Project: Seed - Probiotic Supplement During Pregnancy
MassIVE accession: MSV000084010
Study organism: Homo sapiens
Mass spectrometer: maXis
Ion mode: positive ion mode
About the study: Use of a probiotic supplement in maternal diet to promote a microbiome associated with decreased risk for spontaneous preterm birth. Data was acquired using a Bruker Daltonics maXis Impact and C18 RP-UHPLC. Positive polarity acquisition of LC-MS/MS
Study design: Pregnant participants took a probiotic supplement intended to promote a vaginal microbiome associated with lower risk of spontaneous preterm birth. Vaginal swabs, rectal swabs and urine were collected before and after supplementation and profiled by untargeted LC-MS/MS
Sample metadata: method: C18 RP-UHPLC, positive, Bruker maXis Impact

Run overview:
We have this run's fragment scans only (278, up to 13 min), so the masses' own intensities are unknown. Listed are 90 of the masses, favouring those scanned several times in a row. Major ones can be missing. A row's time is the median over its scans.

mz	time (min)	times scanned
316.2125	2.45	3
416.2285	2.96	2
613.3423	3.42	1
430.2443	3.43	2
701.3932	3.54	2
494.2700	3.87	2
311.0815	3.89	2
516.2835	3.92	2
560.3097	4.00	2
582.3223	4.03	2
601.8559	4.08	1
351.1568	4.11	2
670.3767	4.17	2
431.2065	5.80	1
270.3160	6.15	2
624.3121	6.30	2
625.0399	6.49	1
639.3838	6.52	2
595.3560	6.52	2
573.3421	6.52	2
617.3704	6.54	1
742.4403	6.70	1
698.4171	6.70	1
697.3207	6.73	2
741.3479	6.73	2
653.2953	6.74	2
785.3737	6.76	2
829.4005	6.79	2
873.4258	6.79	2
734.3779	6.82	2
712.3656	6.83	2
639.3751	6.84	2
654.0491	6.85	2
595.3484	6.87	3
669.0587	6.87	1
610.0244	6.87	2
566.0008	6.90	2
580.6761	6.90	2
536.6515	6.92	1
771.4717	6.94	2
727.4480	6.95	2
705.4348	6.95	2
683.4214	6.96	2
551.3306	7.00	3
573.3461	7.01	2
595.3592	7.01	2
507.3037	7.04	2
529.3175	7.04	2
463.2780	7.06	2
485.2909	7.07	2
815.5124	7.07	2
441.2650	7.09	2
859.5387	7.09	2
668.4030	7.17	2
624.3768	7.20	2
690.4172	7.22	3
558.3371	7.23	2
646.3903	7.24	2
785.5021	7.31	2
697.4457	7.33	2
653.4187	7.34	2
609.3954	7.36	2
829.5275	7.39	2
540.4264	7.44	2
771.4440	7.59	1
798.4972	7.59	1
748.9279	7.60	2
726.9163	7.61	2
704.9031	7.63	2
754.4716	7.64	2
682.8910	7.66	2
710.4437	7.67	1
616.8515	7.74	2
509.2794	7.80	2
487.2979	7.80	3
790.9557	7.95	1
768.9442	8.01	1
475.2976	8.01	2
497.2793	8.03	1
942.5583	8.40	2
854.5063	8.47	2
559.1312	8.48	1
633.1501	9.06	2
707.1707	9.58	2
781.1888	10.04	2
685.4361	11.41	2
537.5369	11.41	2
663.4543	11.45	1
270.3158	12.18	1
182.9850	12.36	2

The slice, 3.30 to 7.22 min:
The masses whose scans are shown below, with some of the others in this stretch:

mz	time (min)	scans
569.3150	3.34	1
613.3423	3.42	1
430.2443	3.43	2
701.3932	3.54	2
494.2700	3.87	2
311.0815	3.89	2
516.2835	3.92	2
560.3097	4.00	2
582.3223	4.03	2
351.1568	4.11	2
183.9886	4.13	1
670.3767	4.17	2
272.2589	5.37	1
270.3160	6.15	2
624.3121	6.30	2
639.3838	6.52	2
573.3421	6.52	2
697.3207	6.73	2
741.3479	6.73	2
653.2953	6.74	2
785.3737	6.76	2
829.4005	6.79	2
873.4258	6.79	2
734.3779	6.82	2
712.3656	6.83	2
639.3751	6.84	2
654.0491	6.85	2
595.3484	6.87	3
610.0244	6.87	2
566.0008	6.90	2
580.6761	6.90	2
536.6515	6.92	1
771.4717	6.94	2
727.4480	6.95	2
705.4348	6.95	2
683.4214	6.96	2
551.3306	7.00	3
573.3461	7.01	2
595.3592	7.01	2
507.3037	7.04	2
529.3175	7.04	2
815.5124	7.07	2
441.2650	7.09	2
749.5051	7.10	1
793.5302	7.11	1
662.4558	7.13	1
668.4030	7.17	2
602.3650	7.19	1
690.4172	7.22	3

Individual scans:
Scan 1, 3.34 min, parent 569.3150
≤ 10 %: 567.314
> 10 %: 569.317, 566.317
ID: Ion formula C24H50NaO13+; adduct and structure open. This ion alone may not settle the call.

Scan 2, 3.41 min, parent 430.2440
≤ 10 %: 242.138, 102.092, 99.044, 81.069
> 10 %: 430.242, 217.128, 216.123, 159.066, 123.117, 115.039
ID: [M+H]+ of C21H35NO8, probably COC(=O)CCC(=O)OCCN1C(C)(C)CC(OC(=O)CCC(=O)OC)CC1(C)C. Estimated probability 0.78. Class: Carboxylic acids and derivatives.
Candidates for C21H35NO8 [M+H]+, with the chance of each: COC(=O)CCC(=O)OCCN1C(C)(C)CC(OC(=O)CCC(=O)OC)CC1(C)C: 0.78; not listed: 0.22
Peak formulas, by exact mass: 81.069 C6H9+; 99.044 C5H7O2+; 102.092 C5H12NO+; 115.039 C5H7O3+ (*C(=O)CCC(=O)OC); 123.117 C9H15+; 159.066 C7H11O4+ (*CCOC(=O)CCC(=O)OC); 216.123 C10H18NO4+; 242.138 C12H20NO4+; 430.242 C21H36NO8+ (precursor)

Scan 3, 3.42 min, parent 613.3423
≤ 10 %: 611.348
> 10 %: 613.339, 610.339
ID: Ion formula C26H54NaO14+; adduct and structure open. This ion alone may not settle the call.

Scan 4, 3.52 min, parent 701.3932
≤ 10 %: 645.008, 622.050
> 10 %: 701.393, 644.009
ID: Ion formula C30H62NaO16+; adduct and structure open. This ion alone may not settle the call.

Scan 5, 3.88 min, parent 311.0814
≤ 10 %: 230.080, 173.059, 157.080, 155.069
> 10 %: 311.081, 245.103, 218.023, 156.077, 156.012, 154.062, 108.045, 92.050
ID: [M+H]+ of C12H14N4O4S, probably Sulfadimethoxine, COc1cc(NS(=O)(=O)c2ccc(N)cc2)nc(OC)n1. Estimated probability 0.79. Class: Benzene and substituted derivatives.
Candidates for C12H14N4O4S [M+H]+, with the chance of each: Sulfadimethoxine, COc1cc(NS(=O)(=O)c2ccc(N)cc2)nc(OC)n1: 0.79; sulphamoprine, COc1cc(OC)nc(NS(=O)(=O)c2ccc(N)cc2)n1: 0.09; Sulfadoxine, COc1ncnc(NS(=O)(=O)c2ccc(N)cc2)c1OC: 0.05; not listed: 0.07
Peak formulas, by exact mass: 92.050 C6H6N+ (*c1ccc(N)cc1); 108.045 C6H6NO+; 154.062 C6H8N3O2+ (*Nc1cc(OC)nc(OC)n1); 156.012 C6H6NO2S+ (*S(=O)(=O)c1ccc(N)cc1); 156.077 C6H10N3O2+ (*Nc1cc(OC)nc(OC)n1); 218.023 C6H8N3O4S+ (*S(=O)(=O)Nc1cc(OC)nc(OC)n1); 245.103 C12H13N4O2+ (loss of H2O2S); 311.081 C12H15N4O4S+ (precursor)

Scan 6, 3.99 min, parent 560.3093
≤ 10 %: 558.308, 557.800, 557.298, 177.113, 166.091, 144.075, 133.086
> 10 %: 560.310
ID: Tentative composition C27H46NO11+. This scan alone may not settle the call.

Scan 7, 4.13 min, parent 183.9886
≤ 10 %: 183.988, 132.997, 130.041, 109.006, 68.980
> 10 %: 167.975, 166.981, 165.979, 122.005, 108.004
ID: Tentatively 2-hydroxysulfanyl-1,3-benzothiazole, OSc1nc2ccccc2s1 (C7H5NOS2, [M+H]+). Estimated probability 0.60.
Candidates for C7H5NOS2 [M+H]+, with the chance of each: 2-hydroxysulfanyl-1,3-benzothiazole, OSc1nc2ccccc2s1: 0.60; not listed: 0.40
Peak formulas, by exact mass: 68.980 C3HS+; 122.005 C6H4NS+ (loss of CH2OS); 165.979 C7H4NS2+ (loss of H2O); 183.988 C7H6NOS2+ (precursor)

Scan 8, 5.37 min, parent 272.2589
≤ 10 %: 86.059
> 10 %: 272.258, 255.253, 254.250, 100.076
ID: Likely formula C16H33NO2 ([M+H]+, ion C16H34NO2+). Estimated probability 0.81.
Candidates for C16H33NO2 [M+H]+, with the chance of each: CCCCCCCCCCCCN1CCOC(O)C1 (in silico): 0.11; not listed: 0.89
Peak formulas, by exact mass: 86.059 C4H8NO+; 100.076 C5H10NO+; 254.250 C16H32NO+ (loss of H2O); 272.258 C16H34NO2+ (precursor)

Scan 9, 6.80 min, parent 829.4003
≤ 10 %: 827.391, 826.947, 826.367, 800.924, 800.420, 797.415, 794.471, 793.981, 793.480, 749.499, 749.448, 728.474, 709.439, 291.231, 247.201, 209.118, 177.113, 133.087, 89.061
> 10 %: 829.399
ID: Neutral losses: SO3 to 749.448. Small ions: 89.061 C4H9O2+. Possible markers: 89.061 (polyethylene glycol unit). No confident formula. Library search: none.

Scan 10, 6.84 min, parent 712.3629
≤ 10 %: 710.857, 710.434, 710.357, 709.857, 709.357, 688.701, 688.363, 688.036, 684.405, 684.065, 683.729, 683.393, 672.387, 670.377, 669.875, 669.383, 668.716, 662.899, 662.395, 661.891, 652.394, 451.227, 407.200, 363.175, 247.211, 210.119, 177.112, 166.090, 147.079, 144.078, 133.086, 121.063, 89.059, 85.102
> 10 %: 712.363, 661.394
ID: Small ions: 89.059 C4H9O2+, 85.102 C6H13+. No confident formula. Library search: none.

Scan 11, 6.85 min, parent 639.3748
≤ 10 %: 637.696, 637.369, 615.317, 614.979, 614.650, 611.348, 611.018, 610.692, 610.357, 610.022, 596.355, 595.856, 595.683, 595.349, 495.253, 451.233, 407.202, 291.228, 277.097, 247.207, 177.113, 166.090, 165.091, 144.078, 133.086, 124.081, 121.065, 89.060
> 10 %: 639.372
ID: Neutral losses: C2H4 to 611.348. Small ions: 89.060 C4H9O2+. Possible markers: 89.060 (polyethylene glycol unit). No confident formula. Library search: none.

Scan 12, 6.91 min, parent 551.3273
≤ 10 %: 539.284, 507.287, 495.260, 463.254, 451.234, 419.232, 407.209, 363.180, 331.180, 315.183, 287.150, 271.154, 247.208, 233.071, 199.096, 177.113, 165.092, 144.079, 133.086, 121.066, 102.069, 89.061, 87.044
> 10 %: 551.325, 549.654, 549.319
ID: Small ions: 89.061 C4H9O2+, 87.044 C4H7O2+. Possible markers: 89.061 (polyethylene glycol unit). No confident formula. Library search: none.

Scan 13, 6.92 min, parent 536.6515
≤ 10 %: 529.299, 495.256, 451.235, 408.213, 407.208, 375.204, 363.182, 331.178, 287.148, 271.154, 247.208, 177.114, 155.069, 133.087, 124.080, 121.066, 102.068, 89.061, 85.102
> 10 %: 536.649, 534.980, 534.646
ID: Small ions: 89.061 C4H9O2+, 85.102 C6H13+. Possible markers: 89.061 (polyethylene glycol unit). No confident formula. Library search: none.

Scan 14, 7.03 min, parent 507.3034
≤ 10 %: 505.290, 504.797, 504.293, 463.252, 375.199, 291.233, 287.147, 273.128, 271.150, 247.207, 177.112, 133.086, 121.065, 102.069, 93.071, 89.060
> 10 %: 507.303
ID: Small ions: 93.071 C7H9+, 89.060 C4H9O2+. Possible markers: 89.060 (polyethylene glycol unit). No confident formula. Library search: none.

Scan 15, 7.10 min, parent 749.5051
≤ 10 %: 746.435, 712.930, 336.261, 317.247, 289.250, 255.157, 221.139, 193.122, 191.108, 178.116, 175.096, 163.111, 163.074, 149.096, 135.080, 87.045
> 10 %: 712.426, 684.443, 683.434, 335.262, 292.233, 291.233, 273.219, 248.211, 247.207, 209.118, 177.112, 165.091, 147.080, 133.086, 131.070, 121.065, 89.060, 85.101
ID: Small ions: 89.060 C4H9O2+, 87.045 C4H7O2+, 85.101 C6H13+. Possible markers: 89.060 (polyethylene glycol unit). Ranked ion formulas (unconfirmed): C39H73O13+, score 0.21. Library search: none.

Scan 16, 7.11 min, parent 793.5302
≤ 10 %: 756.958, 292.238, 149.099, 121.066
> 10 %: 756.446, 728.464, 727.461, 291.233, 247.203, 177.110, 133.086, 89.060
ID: Likely formula C41H76O14 ([M+H]+, ion C41H77O14+). Estimated probability 0.74.
Candidates for C41H76O14 [M+H]+, with the chance of each: CCCCCCCCCc1ccc(OCCOCCOCCOCCOCCOCCOCCOCCOCCOCCOCCOCCOCCO)cc1: 0.39; not listed: 0.61
Peak formulas, by exact mass: 89.060 C4H9O2+; 121.066 C8H9O+; 133.086 C6H13O3+; 291.233 C19H31O2+; 727.461 C39H67O12+

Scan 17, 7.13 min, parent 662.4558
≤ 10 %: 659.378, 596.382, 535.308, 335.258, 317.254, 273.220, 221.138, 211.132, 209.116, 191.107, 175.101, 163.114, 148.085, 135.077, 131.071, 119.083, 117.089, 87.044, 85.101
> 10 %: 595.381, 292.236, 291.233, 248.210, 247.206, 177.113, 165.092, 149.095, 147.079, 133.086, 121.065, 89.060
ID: Tentatively CCCCCCCCCc1ccc(OCCOCCOCCOCCOCCOCCOCCOCCOCCC(=O)O)cc1 (C34H60O11, [M+NH4]+). Estimated probability 0.54.
Candidates for C34H60O11 [M+NH4]+, with the chance of each: CCCCCCCCCc1ccc(OCCOCCOCCOCCOCCOCCOCCOCCOCCC(=O)O)cc1: 0.54; CCCCCCCCCc1ccc(OCCOCCOCCOCCOCCOCCOCCOCCOCC(=O)OC)cc1: 0.05; CCCCCCCCc1ccc(OCCOCCOCCOCCOCCOCCOCCOCCOCCOCC=O)cc1: 0.03; not listed: 0.38
Peak formulas, by exact mass: 85.101 C6H13+; 87.044 C4H7O2+; 89.060 C4H9O2+; 117.089 C6H13O2+; 121.065 C8H9O+; 131.071 C6H11O3+; 133.086 C6H13O3+; 147.079 C10H11O+; 149.095 C10H13O+; 163.114 C11H15O+; 165.092 C10H13O2+; 177.113 C8H17O4+; 191.107 C12H15O2+; 209.116 C12H17O3+; 211.132 C12H19O3+; 221.138 C10H21O5+; 247.206 C17H27O+; 273.220 C19H29O+; 291.233 C19H31O2+; 335.258 C21H35O3+; 535.308 C26H47O11+; 595.381 C33H55O9+

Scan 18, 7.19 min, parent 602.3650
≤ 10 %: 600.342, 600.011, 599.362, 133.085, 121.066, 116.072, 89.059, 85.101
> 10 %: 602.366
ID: Tentative composition C34H52NO8+. This ion alone may not settle the call. Estimated probability 0.55.
Peak formulas, by exact mass: 85.101 C6H13+; 121.066 C8H9O+; 602.366 C34H52NO8+ (precursor)

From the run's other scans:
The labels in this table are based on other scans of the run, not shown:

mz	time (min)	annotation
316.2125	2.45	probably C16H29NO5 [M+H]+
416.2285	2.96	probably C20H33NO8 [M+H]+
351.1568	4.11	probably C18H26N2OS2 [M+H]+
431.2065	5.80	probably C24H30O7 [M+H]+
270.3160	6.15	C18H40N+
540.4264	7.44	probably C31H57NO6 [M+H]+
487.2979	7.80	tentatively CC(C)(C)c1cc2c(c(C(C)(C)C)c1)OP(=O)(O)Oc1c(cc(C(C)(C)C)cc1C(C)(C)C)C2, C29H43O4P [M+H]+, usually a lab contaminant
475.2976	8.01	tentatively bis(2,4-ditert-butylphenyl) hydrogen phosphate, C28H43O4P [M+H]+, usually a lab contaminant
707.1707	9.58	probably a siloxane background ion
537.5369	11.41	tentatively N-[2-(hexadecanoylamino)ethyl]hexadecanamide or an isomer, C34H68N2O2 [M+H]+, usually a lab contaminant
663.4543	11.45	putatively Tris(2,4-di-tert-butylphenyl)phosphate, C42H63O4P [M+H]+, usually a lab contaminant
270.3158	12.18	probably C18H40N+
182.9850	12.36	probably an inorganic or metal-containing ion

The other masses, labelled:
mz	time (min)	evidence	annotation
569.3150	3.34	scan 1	probably C24H50NaO13+
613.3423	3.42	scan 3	probably C26H54NaO14+
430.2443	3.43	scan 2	likely COC(=O)CCC(=O)OCCN1C(C)(C)CC(OC(=O)CCC(=O)OC)CC1(C)C, C21H35NO8 [M+H]+, usually a lab contaminant
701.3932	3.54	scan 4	probably C30H62NaO16+
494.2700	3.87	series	probably an ethoxylated polymer, in a series 44.026 Da apart in neutral mass
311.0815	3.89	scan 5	likely Sulfadimethoxine, C12H14N4O4S [M+H]+, often an added standard
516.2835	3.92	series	probably an ethoxylated polymer, in a series 44.026 Da apart in neutral mass
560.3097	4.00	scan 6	tentatively C27H46NO11+, in a PEG-type series, so probably a contaminant
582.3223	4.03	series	probably an ethoxylated polymer, in a series 44.026 Da apart in neutral mass
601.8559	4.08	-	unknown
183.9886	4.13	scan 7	tentatively 2-hydroxysulfanyl-1,3-benzothiazole, C7H5NOS2 [M+H]+, usually a lab contaminant
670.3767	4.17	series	probably an ethoxylated polymer, in a series 44.026 Da apart in neutral mass
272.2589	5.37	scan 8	probably C16H33NO2 [M+H]+
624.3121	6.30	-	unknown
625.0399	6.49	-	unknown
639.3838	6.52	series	probably an ethoxylated polymer, in a series 44.026 Da apart in neutral mass
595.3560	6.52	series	probably an ethoxylated polymer, in a series 44.026 Da apart in neutral mass
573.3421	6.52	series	probably an ethoxylated polymer, in a series 44.026 Da apart in neutral mass
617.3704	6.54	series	probably an ethoxylated polymer, in a series 44.026 Da apart in neutral mass
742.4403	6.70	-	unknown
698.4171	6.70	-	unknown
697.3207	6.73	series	probably an ethoxylated polymer, in a series 44.026 Da apart in neutral mass
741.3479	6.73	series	probably an ethoxylated polymer, in a series 44.026 Da apart in neutral mass
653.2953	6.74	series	probably an ethoxylated polymer, in a series 44.026 Da apart in neutral mass
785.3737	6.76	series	probably an ethoxylated polymer, in a series 44.026 Da apart in neutral mass
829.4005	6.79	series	probably an ethoxylated polymer, in a series 44.026 Da apart in neutral mass
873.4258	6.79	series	probably an ethoxylated polymer, in a series 44.026 Da apart in neutral mass
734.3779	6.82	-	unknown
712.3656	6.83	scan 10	unknown
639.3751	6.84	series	probably an ethoxylated polymer, in a series 44.026 Da apart in neutral mass
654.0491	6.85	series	probably an ethoxylated polymer, in a series 44.026 Da apart in neutral mass
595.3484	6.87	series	probably an ethoxylated polymer, in a series 44.026 Da apart in neutral mass
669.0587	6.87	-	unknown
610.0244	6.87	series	probably an ethoxylated polymer, in a series 44.026 Da apart in neutral mass
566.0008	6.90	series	probably an ethoxylated polymer, in a series 44.026 Da apart in neutral mass
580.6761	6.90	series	probably an ethoxylated polymer, in a series 44.026 Da apart in neutral mass
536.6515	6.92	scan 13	unknown
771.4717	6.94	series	probably an ethoxylated polymer, in a series 44.026 Da apart in neutral mass
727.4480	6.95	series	probably an ethoxylated polymer, in a series 44.026 Da apart in neutral mass
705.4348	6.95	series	probably an ethoxylated polymer, in a series 44.026 Da apart in neutral mass
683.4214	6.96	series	probably an ethoxylated polymer, in a series 44.026 Da apart in neutral mass
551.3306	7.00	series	probably an ethoxylated polymer, in a series 44.026 Da apart in neutral mass
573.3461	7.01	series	probably an ethoxylated polymer, in a series 44.026 Da apart in neutral mass
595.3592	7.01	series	probably an ethoxylated polymer, in a series 44.026 Da apart in neutral mass
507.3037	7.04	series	probably an ethoxylated polymer, in a series 44.026 Da apart in neutral mass
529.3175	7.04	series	probably an ethoxylated polymer, in a series 44.026 Da apart in neutral mass
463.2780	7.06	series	probably an ethoxylated polymer, in a series 44.026 Da apart in neutral mass
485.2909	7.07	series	probably an ethoxylated polymer, in a series 44.026 Da apart in neutral mass
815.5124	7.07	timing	probably [M+Na]+ of the molecule that gives 793.5302 (C41H76O14)
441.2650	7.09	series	probably an ethoxylated polymer, in a series 44.026 Da apart in neutral mass
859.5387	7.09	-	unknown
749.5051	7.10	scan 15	unknown
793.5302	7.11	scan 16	probably C41H76O14 [M+H]+
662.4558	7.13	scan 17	tentatively CCCCCCCCCc1ccc(OCCOCCOCCOCCOCCOCCOCCOCCOCCC(=O)O)cc1, C34H60O11 [M+NH4]+, usually a lab contaminant
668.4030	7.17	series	probably an ethoxylated polymer, in a series 44.026 Da apart in neutral mass
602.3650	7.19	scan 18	tentatively C34H52NO8+, in a PEG-type series, so probably a contaminant
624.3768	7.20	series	probably an ethoxylated polymer, in a series 44.026 Da apart in neutral mass
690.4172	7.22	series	probably an ethoxylated polymer, in a series 44.026 Da apart in neutral mass
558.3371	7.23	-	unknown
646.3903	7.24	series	probably an ethoxylated polymer, in a series 44.026 Da apart in neutral mass
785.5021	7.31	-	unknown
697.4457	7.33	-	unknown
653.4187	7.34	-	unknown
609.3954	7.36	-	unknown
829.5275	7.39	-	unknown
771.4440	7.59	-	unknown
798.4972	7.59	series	probably an ethoxylated polymer, in a series 44.026 Da apart in neutral mass
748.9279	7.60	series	probably an ethoxylated polymer, in a series 44.026 Da apart in neutral mass
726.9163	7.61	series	probably an ethoxylated polymer, in a series 44.026 Da apart in neutral mass
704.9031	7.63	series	probably an ethoxylated polymer, in a series 44.026 Da apart in neutral mass
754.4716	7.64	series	probably an ethoxylated polymer, in a series 44.026 Da apart in neutral mass
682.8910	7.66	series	probably an ethoxylated polymer, in a series 44.026 Da apart in neutral mass
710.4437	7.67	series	probably an ethoxylated polymer, in a series 44.026 Da apart in neutral mass
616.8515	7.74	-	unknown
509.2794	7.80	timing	probably [M+Na]+ of the molecule that gives 487.2979 (C29H43O4P), usually a lab contaminant
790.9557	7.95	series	probably an ethoxylated polymer, in a series 44.026 Da apart in neutral mass
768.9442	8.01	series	probably an ethoxylated polymer, in a series 44.026 Da apart in neutral mass
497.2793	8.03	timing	probably [M+Na]+ of the molecule that gives 475.2976 (C28H43O4P), usually a lab contaminant
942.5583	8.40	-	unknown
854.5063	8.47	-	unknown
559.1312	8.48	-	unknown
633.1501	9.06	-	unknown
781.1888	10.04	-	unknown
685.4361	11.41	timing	probably [M+Na]+ of the molecule that gives 663.4543 (putatively Tris(2,4-di-tert-butylphenyl)phosphate), usually a lab contaminant

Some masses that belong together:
- At 7.11 min, 2 masses probably come from one molecule, C41H76O14: 793.5302 [M+H]+ and 815.5124 [M+Na]+.
- At 7.80 min, 2 masses probably come from one molecule, tentatively CC(C)(C)c1cc2c(c(C(C)(C)C)c1)OP(=O)(O)Oc1c(cc(C(C)(C)C)cc1C(C)(C)C)C2 (C29H43O4P), usually a lab contaminant: 487.2979 [M+H]+ and 509.2794 [M+Na]+.
- At 8.01 min, 2 masses probably come from one molecule, tentatively bis(2,4-ditert-butylphenyl) hydrogen phosphate (C28H43O4P), usually a lab contaminant: 475.2976 [M+H]+ and 497.2793 [M+Na]+.
- At 11.45 min, 2 masses probably come from one molecule, putatively Tris(2,4-di-tert-butylphenyl)phosphate (C42H63O4P), usually a lab contaminant: 663.4543 [M+H]+ and 685.4361 [M+Na]+.